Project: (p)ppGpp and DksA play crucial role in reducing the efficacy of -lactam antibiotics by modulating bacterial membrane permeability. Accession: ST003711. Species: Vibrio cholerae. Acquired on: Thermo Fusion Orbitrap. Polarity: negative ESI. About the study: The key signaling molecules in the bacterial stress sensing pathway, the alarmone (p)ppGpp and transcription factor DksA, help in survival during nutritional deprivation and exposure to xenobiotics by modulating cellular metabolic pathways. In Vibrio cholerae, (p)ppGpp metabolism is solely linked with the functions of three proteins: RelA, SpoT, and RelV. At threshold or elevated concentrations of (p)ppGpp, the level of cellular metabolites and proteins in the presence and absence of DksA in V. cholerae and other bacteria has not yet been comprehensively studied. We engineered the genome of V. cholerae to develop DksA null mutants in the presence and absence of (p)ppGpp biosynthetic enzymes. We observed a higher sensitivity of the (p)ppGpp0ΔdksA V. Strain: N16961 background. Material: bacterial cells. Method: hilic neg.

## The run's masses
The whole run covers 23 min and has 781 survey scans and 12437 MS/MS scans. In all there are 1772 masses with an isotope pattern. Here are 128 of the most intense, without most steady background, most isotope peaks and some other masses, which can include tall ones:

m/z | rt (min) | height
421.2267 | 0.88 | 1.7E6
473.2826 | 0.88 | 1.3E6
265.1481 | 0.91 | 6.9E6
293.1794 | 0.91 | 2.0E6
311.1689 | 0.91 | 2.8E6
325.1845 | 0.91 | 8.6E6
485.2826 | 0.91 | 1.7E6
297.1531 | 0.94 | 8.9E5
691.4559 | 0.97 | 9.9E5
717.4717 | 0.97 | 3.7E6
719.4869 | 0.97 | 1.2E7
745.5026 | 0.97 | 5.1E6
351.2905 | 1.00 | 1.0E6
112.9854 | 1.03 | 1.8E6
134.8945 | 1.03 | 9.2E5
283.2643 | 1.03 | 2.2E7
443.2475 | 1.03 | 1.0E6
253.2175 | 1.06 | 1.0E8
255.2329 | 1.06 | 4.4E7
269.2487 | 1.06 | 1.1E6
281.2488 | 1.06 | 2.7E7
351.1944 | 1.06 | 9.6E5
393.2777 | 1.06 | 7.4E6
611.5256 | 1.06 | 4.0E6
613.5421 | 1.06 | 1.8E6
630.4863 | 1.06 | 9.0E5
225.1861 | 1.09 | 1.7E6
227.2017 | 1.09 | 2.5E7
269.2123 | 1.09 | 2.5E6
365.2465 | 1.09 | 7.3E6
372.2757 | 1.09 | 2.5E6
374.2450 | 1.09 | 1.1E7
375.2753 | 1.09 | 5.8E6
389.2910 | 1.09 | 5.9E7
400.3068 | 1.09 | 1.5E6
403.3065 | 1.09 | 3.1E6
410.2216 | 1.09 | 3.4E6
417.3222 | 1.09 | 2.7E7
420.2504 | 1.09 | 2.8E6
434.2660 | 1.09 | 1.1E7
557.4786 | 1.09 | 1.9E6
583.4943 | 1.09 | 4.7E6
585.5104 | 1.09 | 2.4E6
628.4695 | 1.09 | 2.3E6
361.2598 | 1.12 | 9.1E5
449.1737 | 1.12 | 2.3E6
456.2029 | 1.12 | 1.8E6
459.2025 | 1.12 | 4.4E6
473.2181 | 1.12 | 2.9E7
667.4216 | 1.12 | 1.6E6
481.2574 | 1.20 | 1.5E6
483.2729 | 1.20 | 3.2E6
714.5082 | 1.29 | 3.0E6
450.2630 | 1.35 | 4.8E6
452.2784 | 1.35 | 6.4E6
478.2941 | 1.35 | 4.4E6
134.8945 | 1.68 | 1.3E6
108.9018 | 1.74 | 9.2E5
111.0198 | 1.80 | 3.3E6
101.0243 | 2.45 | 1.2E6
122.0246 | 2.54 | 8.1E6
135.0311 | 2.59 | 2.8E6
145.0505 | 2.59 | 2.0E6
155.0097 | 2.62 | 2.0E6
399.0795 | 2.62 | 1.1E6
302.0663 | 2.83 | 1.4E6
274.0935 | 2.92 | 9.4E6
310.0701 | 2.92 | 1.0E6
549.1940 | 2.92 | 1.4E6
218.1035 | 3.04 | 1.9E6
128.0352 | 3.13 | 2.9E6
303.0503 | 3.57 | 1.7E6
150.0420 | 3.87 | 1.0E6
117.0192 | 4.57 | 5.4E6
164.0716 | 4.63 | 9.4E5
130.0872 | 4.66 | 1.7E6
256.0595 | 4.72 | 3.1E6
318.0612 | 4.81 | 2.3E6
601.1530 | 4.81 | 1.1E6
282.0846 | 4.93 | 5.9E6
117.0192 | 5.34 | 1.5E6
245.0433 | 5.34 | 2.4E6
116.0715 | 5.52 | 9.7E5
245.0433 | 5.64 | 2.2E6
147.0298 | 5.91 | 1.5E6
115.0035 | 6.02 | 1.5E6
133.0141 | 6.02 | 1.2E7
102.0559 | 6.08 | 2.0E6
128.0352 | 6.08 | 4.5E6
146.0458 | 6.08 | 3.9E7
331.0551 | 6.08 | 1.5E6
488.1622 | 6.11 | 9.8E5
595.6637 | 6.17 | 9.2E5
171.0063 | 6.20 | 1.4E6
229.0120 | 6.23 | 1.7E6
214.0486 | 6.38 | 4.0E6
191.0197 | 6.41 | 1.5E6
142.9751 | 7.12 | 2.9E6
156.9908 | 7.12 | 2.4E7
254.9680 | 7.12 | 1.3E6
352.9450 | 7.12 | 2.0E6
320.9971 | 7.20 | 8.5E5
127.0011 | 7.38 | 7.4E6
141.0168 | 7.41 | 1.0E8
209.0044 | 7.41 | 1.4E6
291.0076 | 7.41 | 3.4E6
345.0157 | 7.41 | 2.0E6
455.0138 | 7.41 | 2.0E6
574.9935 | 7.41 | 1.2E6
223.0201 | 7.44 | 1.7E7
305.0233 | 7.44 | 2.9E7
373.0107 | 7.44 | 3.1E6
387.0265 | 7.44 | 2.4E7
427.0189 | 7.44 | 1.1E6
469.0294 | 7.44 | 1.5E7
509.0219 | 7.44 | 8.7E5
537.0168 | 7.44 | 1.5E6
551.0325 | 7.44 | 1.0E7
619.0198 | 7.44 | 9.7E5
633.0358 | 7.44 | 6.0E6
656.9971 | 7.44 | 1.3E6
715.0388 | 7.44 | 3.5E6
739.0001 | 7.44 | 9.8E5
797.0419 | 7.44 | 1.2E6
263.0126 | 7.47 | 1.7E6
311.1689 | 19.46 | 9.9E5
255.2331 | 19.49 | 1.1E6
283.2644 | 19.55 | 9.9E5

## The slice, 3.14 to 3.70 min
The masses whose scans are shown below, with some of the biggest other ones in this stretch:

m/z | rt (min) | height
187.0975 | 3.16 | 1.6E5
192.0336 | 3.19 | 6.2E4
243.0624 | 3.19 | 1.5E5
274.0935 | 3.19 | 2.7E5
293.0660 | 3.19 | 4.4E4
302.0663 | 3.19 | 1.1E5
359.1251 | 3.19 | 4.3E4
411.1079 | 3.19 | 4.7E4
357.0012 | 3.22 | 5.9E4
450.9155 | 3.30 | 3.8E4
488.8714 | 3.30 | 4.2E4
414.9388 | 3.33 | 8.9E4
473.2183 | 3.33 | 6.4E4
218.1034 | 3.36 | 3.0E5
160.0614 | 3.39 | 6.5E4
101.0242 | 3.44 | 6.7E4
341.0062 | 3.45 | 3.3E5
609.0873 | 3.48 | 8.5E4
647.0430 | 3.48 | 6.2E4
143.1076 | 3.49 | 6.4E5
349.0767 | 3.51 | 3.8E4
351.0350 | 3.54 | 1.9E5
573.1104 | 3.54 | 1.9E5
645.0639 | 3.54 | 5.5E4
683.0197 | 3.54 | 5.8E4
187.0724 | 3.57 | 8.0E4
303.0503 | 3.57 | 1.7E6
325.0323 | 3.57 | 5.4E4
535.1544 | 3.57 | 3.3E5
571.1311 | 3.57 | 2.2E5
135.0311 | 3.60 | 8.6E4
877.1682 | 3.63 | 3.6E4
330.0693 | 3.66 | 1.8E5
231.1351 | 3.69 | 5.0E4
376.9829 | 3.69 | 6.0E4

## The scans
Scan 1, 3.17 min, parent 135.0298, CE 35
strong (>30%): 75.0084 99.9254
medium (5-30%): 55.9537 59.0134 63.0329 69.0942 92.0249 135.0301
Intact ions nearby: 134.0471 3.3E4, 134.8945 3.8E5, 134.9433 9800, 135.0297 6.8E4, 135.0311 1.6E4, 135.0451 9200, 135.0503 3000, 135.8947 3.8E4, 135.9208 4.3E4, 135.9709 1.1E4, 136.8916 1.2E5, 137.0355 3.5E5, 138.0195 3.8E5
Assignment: Best ion formula, uncertain: C4H7O5-. A better scan would help confirm this. The spectrum may be mixed.

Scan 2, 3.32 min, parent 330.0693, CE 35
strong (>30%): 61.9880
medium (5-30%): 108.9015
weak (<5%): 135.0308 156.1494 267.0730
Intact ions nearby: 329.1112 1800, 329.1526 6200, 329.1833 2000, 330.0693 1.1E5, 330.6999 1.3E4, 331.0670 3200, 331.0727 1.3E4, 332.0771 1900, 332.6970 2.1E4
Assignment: Formula only (level 4): ion C10H12N5O8-; adduct uncertain.

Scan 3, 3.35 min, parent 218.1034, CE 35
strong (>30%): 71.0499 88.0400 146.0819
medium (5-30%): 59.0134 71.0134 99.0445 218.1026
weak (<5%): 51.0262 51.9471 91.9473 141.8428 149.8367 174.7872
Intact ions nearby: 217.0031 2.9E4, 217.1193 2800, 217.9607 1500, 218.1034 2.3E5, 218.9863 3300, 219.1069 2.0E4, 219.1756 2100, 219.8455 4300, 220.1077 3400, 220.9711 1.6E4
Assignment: [M-H]-, C9H17NO5, CC(C)(CO)C(O)C(=O)NCCC(=O)O, pantothenic acid [level 2].
Annotated peaks:
m/z 218.1026 C9H16NO5- (precursor)
m/z 146.0819 C6H12NO3- (piece *NC(=O)C(O)C(C)(C)CO)
m/z 99.0445 C5H7O2- (C4H9NO3 lost)
m/z 88.0400 C3H6NO2- (C6H10O3 lost)
m/z 71.0499 C4H7O- (piece *C(C)(C)CO)
m/z 71.0134 C3H3O2- (C6H13NO3 lost)
m/z 59.0134 C2H3O2- acetate or sugar cross-ring ion

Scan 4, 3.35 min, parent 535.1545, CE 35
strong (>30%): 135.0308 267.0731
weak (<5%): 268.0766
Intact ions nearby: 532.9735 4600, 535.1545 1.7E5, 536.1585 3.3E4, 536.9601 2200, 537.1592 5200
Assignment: The ion is C20H23N8O10-.
Annotated peaks:
m/z 135.0308 C5H3N4O-

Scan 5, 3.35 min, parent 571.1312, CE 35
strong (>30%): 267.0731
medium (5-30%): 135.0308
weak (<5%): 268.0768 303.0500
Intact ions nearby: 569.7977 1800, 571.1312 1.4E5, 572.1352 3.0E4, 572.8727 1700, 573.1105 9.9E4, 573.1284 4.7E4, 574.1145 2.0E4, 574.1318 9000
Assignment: The ion is C20H24ClN8O10-. This ion alone may not settle the call.
Annotated peaks:
m/z 135.0308 C5H3N4O-

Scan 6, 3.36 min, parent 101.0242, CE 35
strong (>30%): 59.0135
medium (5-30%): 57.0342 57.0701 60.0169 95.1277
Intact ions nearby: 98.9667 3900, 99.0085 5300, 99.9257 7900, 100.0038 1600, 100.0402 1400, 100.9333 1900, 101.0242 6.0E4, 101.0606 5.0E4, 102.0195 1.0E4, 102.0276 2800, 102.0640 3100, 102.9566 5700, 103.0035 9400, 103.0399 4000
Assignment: The ion is C4H5O3-.
Annotated peaks:
m/z 59.0135 C2H3O2- (C2H2O lost)
m/z 57.0342 C3H5O- (CO2 lost)

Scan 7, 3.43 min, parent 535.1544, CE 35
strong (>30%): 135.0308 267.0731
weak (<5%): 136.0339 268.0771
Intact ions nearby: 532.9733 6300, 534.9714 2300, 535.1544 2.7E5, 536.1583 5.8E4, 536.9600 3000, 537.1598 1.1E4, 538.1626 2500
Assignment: The ion is C20H23N8O10-. Class: Purine nucleosides.
Annotated peaks:
m/z 135.0308 C5H3N4O-

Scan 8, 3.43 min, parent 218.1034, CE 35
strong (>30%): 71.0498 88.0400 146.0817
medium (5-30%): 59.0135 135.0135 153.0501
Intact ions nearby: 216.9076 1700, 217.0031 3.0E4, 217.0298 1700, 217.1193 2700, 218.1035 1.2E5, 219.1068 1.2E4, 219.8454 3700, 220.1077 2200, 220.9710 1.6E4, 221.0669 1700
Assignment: The ion is C9H16NO5-.
Annotated peaks:
m/z 146.0817 C6H12NO3- (C3H4O2 lost)
m/z 88.0400 C3H6NO2- (C6H10O3 lost)
m/z 71.0498 C4H7O- (C5H9NO4 lost)
m/z 59.0135 C2H3O2- (C7H13NO3 lost)

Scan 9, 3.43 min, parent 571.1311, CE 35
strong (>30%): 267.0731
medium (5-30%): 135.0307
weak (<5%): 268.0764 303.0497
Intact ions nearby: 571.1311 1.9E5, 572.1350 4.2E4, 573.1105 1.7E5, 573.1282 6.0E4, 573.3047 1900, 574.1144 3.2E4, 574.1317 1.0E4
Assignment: The ion is C20H24ClN8O10-. This ion alone may not settle the call.
Annotated peaks:
m/z 135.0307 C5H3N4O-

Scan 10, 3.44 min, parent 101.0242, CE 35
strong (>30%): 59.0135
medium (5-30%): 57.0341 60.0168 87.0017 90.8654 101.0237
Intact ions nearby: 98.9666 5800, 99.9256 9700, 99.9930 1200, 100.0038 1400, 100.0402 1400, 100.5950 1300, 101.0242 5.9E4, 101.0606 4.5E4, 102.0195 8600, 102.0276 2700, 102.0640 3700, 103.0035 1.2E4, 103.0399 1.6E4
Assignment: The ion is C4H5O3-.
Annotated peaks:
m/z 101.0237 C4H5O3- (precursor)
m/z 59.0135 C2H3O2- (C2H2O lost)
m/z 57.0341 C3H5O- (CO2 lost)

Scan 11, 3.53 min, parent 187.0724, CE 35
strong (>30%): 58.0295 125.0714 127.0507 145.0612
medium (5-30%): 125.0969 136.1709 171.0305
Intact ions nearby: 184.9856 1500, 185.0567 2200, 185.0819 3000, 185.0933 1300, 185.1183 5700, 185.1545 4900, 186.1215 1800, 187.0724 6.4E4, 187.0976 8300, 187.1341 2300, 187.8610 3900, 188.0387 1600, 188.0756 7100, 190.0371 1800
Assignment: The ion is C7H11N2O4-. Class: Carboxylic acids and derivatives.
Annotated peaks:
m/z 145.0612 C5H9N2O3- (C2H2O lost)
m/z 127.0507 C5H7N2O2- (C2H4O2 lost)
m/z 125.0714 C6H9N2O- (CH2O3 lost)
m/z 58.0295 C2H4NO- (C5H7NO3 lost)

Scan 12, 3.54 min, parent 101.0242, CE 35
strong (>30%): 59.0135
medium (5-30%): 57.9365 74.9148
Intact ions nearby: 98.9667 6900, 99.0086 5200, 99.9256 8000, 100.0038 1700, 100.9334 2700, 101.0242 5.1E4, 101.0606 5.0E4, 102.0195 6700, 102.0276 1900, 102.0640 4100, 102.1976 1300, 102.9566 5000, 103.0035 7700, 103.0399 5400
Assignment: The ion is C4H5O3-.
Annotated peaks:
m/z 59.0135 C2H3O2- (C2H2O lost)

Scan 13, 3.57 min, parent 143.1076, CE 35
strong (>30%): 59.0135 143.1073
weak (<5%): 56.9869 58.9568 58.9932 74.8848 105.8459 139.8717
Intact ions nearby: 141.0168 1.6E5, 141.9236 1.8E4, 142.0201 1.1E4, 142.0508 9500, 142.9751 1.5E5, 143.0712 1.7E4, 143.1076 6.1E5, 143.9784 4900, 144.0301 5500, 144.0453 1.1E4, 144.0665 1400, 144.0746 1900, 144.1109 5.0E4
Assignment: Ion C8H15O2-, likely [M-H]- of C8H16O2; structure open.
Possible structures for C8H16O2 [M-H]- (probability):
0.25 Hexyl acetate, CCCCCCOC(C)=O
0.75 something else
Annotated peaks:
m/z 143.1073 C8H15O2- (precursor)
m/z 59.0135 C2H3O2- (C6H12 lost)

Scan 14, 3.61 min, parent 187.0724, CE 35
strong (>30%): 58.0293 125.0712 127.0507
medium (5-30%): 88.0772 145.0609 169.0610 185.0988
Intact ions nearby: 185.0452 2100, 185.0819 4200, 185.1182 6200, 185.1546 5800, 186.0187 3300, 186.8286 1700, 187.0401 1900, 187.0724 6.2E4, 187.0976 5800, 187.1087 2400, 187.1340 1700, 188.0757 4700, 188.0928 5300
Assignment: Level 3: C7H12N2O4 | [M-H]- | Aceglutamide or isomer | CC(=O)NC(CCC(N)=O)C(=O)O. Belongs to Organic acids and derivatives / Carboxylic acids and derivatives.
Annotated peaks:
m/z 169.0610 C7H9N2O3- (H2O lost)
m/z 145.0609 C5H9N2O3- (C2H2O lost)
m/z 127.0507 C5H7N2O2- (C2H4O2 lost)
m/z 125.0712 C6H9N2O- (CH2O3 lost)
m/z 58.0293 C2H4NO- (C5H7NO3 lost)

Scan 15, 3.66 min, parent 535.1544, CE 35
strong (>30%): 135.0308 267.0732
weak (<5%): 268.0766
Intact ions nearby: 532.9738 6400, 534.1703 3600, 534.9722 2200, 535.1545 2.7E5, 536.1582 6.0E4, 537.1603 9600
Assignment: The ion is C20H23N8O10-. Class: Purine nucleosides.
Annotated peaks:
m/z 135.0308 C5H3N4O-

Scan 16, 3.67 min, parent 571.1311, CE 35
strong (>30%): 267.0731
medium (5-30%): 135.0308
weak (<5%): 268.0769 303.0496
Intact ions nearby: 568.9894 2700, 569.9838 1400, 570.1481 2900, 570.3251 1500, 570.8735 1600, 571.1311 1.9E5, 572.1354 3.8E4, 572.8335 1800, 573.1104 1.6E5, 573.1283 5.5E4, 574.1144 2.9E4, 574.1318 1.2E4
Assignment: The ion is C20H24ClN8O10-. This ion alone may not settle the call.
Annotated peaks:
m/z 135.0308 C5H3N4O-

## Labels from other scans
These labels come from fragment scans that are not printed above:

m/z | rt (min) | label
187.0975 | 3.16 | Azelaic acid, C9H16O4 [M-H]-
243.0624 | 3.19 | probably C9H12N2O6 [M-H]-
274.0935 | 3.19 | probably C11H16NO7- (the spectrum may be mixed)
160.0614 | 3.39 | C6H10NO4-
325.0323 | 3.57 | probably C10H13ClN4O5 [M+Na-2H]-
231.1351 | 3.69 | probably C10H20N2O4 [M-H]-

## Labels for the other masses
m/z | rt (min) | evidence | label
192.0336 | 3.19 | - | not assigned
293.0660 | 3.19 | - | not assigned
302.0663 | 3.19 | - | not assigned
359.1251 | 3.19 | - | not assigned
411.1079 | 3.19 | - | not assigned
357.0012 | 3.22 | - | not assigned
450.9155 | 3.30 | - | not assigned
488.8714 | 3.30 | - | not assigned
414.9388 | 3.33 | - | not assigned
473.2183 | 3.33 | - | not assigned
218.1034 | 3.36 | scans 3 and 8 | putatively pantothenic acid, C9H17NO5 [M-H]-
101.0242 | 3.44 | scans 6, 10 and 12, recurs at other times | C4H5O3- (perhaps background, or a peak's tail)
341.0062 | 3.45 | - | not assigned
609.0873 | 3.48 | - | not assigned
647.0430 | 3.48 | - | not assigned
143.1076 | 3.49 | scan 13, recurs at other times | probably C8H16O2 [M-H]- (perhaps background, or a peak's tail)
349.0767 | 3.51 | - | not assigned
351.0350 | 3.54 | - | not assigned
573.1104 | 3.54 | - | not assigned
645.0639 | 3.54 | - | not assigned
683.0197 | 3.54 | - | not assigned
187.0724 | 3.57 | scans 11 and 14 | tentatively Aceglutamide or an isomer, C7H12N2O4 [M-H]-
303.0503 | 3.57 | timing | probably [M-H]- of the molecule that gives 325.0323 (C10H13ClN4O5)
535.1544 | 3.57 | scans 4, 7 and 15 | C20H23N8O10-
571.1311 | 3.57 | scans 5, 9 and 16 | probably C20H24ClN8O10-
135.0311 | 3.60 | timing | probably an in-source fragment of the molecule that gives 535.1544 (C20H23N8O10-)
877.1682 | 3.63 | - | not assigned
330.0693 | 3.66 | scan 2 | C10H12N5O8-
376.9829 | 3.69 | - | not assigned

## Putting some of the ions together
- At 3.57 min, 2 masses probably come from one molecule, C10H13ClN4O5: 325.0323 [M+Na-2H]- and 303.0503 [M-H]-.